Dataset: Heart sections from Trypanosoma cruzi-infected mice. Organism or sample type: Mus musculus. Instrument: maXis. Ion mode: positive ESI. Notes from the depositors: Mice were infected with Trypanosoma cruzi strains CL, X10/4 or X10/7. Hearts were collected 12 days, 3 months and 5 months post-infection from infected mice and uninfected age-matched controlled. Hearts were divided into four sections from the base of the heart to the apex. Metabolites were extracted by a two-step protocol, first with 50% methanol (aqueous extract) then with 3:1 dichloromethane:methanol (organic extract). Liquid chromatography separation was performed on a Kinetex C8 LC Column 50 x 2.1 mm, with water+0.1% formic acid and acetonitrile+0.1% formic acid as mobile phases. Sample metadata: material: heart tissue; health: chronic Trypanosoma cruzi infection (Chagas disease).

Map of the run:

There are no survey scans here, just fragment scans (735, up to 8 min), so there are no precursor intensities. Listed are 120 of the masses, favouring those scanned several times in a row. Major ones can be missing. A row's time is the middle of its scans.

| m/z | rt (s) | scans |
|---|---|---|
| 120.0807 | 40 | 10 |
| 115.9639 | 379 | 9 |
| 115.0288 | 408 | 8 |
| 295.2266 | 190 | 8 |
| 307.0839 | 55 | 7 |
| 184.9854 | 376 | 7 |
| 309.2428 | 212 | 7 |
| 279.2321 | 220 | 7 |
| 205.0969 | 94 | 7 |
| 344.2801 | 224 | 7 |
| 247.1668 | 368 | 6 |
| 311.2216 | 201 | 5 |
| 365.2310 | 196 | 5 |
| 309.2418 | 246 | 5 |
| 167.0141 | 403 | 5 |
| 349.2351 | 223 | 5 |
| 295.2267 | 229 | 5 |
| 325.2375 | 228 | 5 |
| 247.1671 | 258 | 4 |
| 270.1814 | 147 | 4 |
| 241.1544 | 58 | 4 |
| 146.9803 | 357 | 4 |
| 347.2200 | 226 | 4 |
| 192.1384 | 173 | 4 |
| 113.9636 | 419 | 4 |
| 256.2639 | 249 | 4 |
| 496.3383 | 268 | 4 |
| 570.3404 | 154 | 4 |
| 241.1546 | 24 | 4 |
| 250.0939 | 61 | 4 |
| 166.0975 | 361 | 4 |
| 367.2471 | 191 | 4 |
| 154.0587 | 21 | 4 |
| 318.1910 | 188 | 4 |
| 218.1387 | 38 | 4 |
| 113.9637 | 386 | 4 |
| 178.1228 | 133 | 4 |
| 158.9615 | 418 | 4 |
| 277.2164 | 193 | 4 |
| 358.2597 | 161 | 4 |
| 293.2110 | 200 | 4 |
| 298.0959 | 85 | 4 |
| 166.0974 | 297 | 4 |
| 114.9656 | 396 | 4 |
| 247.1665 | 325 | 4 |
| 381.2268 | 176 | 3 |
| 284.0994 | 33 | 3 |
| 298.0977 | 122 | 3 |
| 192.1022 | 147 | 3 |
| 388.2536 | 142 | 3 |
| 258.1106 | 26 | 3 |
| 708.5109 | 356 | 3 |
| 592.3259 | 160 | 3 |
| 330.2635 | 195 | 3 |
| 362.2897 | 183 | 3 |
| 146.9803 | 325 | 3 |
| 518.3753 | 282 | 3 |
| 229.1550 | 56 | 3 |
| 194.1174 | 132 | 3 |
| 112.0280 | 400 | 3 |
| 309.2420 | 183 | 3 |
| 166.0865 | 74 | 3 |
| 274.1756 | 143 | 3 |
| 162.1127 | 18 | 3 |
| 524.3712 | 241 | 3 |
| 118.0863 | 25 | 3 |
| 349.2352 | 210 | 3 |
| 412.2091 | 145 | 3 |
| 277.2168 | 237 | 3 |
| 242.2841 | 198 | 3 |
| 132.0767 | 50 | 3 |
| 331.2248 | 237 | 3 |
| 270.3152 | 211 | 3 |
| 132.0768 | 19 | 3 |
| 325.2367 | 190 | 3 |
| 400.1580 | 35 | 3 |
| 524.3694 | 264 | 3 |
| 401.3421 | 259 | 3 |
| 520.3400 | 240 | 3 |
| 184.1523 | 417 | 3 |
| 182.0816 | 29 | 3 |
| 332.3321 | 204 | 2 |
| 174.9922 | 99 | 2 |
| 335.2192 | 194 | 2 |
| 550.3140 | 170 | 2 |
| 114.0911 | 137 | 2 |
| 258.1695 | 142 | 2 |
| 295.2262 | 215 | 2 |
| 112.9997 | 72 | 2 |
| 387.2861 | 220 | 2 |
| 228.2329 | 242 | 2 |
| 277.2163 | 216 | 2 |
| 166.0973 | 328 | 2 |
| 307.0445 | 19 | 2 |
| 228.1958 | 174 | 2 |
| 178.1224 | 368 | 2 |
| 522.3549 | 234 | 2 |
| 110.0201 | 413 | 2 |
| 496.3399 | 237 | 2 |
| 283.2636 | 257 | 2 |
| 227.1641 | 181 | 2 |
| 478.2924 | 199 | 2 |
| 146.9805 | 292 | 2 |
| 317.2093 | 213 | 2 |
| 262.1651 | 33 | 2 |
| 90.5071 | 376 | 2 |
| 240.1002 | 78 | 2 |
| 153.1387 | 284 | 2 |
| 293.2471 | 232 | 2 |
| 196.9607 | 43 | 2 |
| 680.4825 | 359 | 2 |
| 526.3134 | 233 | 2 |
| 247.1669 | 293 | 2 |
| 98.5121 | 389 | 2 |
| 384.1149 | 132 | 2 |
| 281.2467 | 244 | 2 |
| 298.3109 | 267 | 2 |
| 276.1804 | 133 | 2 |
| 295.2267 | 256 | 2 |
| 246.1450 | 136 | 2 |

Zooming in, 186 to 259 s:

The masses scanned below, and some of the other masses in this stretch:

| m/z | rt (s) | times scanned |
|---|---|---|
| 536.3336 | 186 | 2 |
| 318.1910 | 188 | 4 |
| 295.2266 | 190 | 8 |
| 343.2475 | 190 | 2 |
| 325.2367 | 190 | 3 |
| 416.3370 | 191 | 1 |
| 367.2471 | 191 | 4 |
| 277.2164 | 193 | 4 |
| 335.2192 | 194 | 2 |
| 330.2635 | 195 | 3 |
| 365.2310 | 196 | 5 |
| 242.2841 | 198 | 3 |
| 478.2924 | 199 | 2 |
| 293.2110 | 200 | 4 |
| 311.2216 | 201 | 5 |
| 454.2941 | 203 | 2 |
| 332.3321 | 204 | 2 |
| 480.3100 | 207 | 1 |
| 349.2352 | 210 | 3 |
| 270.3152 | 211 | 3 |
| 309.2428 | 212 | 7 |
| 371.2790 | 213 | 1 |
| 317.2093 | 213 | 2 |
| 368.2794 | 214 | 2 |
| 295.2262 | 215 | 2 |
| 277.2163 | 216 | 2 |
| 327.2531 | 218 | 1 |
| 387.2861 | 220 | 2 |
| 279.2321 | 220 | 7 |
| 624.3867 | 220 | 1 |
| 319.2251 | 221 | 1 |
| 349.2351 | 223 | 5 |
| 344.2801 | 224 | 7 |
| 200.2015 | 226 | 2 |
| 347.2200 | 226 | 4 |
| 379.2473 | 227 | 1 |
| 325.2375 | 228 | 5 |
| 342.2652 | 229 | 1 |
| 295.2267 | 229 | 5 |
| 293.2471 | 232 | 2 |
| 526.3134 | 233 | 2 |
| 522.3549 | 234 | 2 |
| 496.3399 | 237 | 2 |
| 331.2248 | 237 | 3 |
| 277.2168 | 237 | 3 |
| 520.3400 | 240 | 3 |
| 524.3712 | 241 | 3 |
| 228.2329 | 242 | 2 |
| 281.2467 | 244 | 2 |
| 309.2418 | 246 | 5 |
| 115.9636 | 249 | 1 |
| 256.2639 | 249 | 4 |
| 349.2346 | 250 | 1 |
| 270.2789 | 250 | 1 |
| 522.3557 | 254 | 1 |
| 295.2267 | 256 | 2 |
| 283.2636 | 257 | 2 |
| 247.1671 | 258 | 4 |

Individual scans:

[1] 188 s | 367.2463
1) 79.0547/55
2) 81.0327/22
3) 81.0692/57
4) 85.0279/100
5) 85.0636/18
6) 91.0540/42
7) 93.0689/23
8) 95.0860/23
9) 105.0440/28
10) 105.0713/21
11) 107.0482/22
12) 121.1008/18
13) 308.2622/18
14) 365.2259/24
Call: Ion formula C21H35O5+; adduct and structure open. This scan alone may not settle the call. Confidence 0.95.
Peak formulas, by exact mass: 79.0547 C6H7+; 81.0327 C5H5O+; 81.0692 C6H9+; 85.0279 C4H5O2+; 85.0636 C5H9O+; 91.0540 C7H7+; 93.0689 C7H9+; 95.0860 C7H11+; 107.0482 C7H7O+; 121.1008 C9H13+

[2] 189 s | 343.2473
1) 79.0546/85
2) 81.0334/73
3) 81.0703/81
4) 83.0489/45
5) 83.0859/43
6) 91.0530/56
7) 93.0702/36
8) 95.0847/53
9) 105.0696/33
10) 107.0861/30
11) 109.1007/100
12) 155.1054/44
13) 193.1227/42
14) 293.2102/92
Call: Ion C19H35O5+, likely [M+H]+ of C19H34O5; structure open. Confidence 0.83.
Peak formulas, by exact mass: 79.0546 C6H7+; 81.0334 C5H5O+; 81.0703 C6H9+; 83.0489 C5H7O+; 83.0859 C6H11+; 93.0702 C7H9+; 95.0847 C7H11+; 105.0696 C8H9+; 107.0861 C8H11+; 109.1007 C8H13+; 293.2102 C18H29O3+

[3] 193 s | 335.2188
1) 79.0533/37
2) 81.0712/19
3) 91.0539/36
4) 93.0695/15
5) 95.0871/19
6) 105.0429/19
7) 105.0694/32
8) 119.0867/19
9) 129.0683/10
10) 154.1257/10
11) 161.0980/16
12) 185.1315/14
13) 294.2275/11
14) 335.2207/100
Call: Best ion formula, uncertain: C18H32NaO4+. This scan alone may not settle the call.

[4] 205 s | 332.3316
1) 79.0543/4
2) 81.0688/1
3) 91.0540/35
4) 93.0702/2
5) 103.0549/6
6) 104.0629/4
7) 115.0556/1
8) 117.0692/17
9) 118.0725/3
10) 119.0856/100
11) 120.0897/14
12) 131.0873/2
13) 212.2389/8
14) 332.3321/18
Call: Ion formula C23H42N+; adduct and structure open. Confidence 1.00.
Peak formulas, by exact mass: 79.0543 C6H7+; 91.0540 C7H7+; 103.0549 C8H7+; 117.0692 C9H9+; 119.0856 C9H11+; 332.3321 C23H42N+ precursor

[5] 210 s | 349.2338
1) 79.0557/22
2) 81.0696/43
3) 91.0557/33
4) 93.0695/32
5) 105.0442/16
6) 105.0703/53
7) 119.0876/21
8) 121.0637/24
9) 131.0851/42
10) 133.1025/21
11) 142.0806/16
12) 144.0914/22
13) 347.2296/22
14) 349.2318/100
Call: Fragments with one fitting formula: 131.0851 C10H11+, 105.0703 C8H9+, 105.0442 C6H5N2+, 93.0695 C7H9+, 81.0696 C6H9+. No formula scored well. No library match.

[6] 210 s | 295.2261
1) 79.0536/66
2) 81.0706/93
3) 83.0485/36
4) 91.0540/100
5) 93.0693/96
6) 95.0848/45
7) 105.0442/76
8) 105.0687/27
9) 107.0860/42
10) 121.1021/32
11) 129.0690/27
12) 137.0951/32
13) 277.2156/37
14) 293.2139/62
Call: Ion formula C18H31O3+; adduct and structure open. This scan alone may not settle the call. Confidence 0.96.
Peak formulas, by exact mass: 79.0536 C6H7+; 81.0706 C6H9+; 83.0485 C5H7O+; 91.0540 C7H7+; 93.0693 C7H9+; 95.0848 C7H11+; 105.0687 C8H9+; 107.0860 C8H11+; 121.1021 C9H13+; 129.0690 C10H9+; 137.0951 C9H13O+; 277.2156 C18H29O2+

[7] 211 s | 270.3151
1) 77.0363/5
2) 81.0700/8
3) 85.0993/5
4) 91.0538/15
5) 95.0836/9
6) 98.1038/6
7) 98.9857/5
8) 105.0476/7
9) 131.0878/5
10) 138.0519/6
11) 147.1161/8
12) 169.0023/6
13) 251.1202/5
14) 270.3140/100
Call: Best ion formula, uncertain: C18H40N+.

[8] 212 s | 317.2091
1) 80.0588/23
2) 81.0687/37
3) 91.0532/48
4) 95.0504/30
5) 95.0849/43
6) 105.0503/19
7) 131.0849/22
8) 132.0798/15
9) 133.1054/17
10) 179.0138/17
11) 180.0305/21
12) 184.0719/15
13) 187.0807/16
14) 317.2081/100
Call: Fragments with one fitting formula: 131.0849 C10H11+, 95.0849 C7H11+. No formula scored well. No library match.

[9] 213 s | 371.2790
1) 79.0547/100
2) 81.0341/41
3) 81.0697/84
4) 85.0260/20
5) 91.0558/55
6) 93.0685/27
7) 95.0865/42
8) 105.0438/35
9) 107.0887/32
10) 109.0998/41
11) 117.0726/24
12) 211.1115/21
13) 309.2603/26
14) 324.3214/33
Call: Best ion formula, uncertain: C21H39O5+. Some main peaks are unassigned, so the spectrum may be mixed.

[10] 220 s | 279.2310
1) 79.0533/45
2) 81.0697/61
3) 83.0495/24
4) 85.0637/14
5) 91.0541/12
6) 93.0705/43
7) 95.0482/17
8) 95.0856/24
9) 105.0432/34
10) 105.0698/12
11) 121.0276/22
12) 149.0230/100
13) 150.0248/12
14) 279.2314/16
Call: Ion formula C18H31O2+; adduct and structure open. Confidence 0.99.
Peak formulas, by exact mass: 79.0533 C6H7+; 81.0697 C6H9+; 83.0495 C5H7O+; 85.0637 C5H9O+; 91.0541 C7H7+; 93.0705 C7H9+; 95.0482 C6H7O+; 95.0856 C7H11+; 105.0698 C8H9+; 279.2314 C18H31O2+ precursor

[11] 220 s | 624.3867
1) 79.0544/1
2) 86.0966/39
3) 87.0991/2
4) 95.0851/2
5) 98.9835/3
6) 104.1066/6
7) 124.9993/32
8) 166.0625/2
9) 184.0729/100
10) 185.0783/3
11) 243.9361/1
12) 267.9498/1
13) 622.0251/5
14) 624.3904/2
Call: Tentatively the lipid PC 22:1;O2 (C30H58NO10P, [M+H]+). Confidence 0.93.
Peak formulas, by exact mass: 86.0966 C5H12N+; 104.1066 C5H14NO+; 124.9993 C2H6O4P+; 184.0729 C5H15NO4P+; 624.3904 C30H59NO10P+ precursor

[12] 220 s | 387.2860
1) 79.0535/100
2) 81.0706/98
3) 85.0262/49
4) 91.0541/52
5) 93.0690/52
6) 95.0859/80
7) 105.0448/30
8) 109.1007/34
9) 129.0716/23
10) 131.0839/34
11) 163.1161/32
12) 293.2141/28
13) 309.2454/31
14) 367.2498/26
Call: Fragments with one fitting formula: 109.1007 C8H13+, 95.0859 C7H11+, 91.0541 C7H7+, 81.0706 C6H9+, 79.0535 C6H7+. Possible markers: 91.0541 (benzyl or tropylium). No formula scored well. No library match.

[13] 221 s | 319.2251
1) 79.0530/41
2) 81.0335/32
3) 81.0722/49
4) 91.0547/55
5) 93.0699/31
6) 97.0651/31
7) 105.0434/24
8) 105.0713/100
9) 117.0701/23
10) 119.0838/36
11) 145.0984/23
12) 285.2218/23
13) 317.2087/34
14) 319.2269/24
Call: Best ion formula, uncertain: C20H31O3+.

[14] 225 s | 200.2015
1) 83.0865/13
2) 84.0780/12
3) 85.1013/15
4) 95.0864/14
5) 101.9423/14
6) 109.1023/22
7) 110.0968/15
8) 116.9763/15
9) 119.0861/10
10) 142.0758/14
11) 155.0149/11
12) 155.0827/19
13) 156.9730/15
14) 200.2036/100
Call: Fragments with one fitting formula: 85.1013 C6H13+, 83.0865 C6H11+. No formula scored well. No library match.

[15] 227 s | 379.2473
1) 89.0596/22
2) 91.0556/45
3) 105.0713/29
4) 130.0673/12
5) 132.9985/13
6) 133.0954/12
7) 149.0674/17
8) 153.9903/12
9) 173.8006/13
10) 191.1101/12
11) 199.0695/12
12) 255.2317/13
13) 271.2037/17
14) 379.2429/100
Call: Fragments with one fitting formula: 89.0596 C4H9O2+. Possible markers: 89.0596 (polyethylene glycol unit). No formula scored well. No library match.

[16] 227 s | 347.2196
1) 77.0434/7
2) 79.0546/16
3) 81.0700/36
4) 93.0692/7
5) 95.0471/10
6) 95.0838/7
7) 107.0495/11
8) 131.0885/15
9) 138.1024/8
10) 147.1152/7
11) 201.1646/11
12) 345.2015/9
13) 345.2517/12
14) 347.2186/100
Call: Ion formula C19H32NaO4+; adduct and structure open. This ion alone may not settle the call. Confidence 0.98.
Peak formulas, by exact mass: 79.0546 C6H7+; 81.0700 C6H9+; 93.0692 C7H9+; 95.0471 C4H8NaO+; 107.0495 C7H7O+; 201.1646 C15H21+; 347.2186 C19H32NaO4+ precursor

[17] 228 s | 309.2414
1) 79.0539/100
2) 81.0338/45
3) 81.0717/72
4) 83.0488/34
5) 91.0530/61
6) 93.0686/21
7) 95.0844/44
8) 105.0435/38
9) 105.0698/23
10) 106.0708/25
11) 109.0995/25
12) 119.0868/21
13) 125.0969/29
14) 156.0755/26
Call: Ion formula C19H33O3+; adduct and structure open. This scan alone may not settle the call.

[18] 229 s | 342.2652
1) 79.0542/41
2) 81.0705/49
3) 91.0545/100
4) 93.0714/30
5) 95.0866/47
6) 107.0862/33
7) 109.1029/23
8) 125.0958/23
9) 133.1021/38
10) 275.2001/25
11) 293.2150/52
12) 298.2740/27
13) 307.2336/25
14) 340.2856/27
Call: Best ion formula, uncertain: C19H36NO4+.

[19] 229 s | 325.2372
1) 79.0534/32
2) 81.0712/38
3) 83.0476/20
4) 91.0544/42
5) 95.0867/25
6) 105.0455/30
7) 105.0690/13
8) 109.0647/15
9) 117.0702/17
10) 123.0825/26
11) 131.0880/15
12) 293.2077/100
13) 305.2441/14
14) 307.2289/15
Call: Ion formula C19H33O4+; adduct and structure open. This scan alone may not settle the call. Some main peaks are unassigned, so the spectrum may be mixed.

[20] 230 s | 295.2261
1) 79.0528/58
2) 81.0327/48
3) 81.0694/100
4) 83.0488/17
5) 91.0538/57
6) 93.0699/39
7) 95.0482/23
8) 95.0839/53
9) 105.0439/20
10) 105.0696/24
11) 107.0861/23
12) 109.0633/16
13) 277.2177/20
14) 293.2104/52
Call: Ion formula C18H31O3+; adduct and structure open. This scan alone may not settle the call. Confidence 0.98.
Peak formulas, by exact mass: 81.0327 C5H5O+; 81.0694 C6H9+; 83.0488 C5H7O+; 91.0538 C7H7+; 93.0699 C7H9+; 95.0482 C6H7O+; 105.0696 C8H9+; 107.0861 C8H11+; 277.2177 C18H29O2+

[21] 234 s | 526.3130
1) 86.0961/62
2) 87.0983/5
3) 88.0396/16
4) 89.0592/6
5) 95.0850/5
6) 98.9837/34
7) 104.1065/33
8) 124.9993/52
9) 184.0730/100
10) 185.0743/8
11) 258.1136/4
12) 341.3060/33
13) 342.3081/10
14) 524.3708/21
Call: Likely the lipid LPS 18:0 (C24H48NO9P, [M+H]+). Confidence 0.83.
Peak formulas, by exact mass: 86.0961 C5H12N+; 88.0396 C3H6NO2+; 89.0592 C4H9O2+; 95.0850 C7H11+; 98.9837 H4O4P+; 104.1065 C5H14NO+; 124.9993 C2H6O4P+; 184.0730 C5H15NO4P+; 341.3060 C21H41O3+

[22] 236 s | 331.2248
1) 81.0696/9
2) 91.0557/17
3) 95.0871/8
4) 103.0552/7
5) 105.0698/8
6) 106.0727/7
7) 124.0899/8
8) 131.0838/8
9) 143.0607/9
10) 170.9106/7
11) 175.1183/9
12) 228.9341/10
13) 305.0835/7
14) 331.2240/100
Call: Fragments with one fitting formula: 105.0698 C8H9+, 103.0552 C8H7+, 81.0696 C6H9+. No formula scored well. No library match.

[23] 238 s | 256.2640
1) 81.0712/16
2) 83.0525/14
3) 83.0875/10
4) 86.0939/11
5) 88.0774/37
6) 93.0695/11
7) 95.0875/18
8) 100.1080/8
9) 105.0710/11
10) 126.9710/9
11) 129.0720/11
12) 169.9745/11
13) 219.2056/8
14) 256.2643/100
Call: Ion formula C16H34NO+; adduct and structure open. This scan alone may not settle the call.

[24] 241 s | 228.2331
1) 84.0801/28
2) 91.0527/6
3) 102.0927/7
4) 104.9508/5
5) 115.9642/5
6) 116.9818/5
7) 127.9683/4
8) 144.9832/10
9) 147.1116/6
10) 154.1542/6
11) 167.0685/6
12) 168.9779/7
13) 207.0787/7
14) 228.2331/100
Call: Ion formula C14H30NO+; adduct and structure open. This scan alone may not settle the call.

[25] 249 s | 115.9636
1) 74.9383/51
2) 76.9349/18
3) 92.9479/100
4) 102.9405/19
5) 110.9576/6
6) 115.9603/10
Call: Reads as inorganic or metal-containing ion. Confidence 0.80.

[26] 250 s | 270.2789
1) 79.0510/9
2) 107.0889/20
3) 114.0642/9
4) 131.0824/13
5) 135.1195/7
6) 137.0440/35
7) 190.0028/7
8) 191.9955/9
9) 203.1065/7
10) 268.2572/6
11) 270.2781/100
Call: Best ion formula, uncertain: C17H36NO+. This scan alone may not settle the call.

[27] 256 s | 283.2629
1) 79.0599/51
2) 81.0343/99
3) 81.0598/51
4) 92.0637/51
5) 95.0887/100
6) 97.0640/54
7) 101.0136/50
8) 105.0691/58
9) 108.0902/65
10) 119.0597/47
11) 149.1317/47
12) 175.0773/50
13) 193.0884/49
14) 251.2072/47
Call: Best ion formula, uncertain: C18H35O2+. Some main peaks are unassigned, so the spectrum may be mixed.

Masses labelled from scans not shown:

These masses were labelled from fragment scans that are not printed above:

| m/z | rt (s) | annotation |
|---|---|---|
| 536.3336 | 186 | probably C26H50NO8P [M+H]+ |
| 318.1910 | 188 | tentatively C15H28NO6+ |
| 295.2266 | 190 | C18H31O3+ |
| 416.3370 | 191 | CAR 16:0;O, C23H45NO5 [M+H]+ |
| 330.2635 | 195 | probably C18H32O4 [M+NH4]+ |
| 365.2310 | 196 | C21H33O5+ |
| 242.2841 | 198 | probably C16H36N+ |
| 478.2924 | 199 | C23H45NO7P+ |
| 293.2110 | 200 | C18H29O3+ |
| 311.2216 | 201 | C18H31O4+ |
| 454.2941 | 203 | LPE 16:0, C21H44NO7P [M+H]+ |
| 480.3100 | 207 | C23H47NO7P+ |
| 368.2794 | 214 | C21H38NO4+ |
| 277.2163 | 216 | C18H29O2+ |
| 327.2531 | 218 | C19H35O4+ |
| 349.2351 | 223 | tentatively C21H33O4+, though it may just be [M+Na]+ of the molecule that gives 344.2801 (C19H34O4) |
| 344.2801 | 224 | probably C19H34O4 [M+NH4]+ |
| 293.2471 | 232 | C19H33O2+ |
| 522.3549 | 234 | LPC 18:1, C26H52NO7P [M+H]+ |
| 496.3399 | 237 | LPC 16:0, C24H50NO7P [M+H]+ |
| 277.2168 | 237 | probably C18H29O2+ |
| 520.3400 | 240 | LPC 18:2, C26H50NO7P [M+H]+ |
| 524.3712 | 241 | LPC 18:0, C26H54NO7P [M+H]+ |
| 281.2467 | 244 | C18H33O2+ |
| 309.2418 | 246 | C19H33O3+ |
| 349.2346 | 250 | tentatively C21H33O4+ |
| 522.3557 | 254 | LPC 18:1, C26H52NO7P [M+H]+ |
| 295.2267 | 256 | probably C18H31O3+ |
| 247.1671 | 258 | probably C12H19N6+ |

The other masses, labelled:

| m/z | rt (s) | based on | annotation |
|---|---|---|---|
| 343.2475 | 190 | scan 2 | probably C19H34O5 [M+H]+ |
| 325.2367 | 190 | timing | probably [M+H-H2O]+ of the molecule that gives 343.2475 (C19H34O5) |
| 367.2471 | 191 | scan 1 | probably C21H35O5+ |
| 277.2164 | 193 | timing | probably [M+H-2H2O]+ of the molecule that gives 330.2635 (C18H32O4) |
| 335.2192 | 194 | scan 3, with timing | probably [M+Na]+ of the molecule that gives 330.2635 (C18H32O4) |
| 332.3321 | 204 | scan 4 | C23H42N+ |
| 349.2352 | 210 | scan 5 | unlabelled |
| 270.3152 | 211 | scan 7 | tentatively C18H40N+ |
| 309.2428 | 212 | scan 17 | probably C19H33O3+ |
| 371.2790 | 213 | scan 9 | tentatively C21H39O5+ (the spectrum may be mixed) |
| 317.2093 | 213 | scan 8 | unlabelled |
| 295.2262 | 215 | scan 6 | probably C18H31O3+ |
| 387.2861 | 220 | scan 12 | unlabelled |
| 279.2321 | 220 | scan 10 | C18H31O2+ |
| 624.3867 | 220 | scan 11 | tentatively PC 22:1;O2, C30H58NO10P [M+H]+ |
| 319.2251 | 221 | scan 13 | tentatively C20H31O3+ |
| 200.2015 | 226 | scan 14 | unlabelled |
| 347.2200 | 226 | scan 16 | probably C19H32NaO4+ |
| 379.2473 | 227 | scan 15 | unlabelled |
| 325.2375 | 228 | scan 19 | probably C19H33O4+ (the spectrum may be mixed) |
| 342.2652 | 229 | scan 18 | tentatively C19H36NO4+ |
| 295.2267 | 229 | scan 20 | probably C18H31O3+ |
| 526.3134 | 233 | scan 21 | likely LPS 18:0, C24H48NO9P [M+H]+ |
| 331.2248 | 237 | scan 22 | unlabelled |
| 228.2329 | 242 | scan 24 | probably C14H30NO+ |
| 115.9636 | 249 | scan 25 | probably an inorganic or metal-containing ion |
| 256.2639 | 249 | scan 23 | probably C16H34NO+ |
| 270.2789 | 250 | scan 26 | tentatively C17H36NO+ |
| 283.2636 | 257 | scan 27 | tentatively C18H35O2+ (the spectrum may be mixed) |

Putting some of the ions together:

- At 190 s, 2 masses probably come from one molecule, C19H34O5: 343.2475 [M+H]+ and 325.2367 [M+H-H2O]+.
- At 195 s, 3 masses probably come from one molecule, C18H32O4: 330.2635 [M+NH4]+, 335.2192 [M+Na]+ and 277.2164 [M+H-2H2O]+.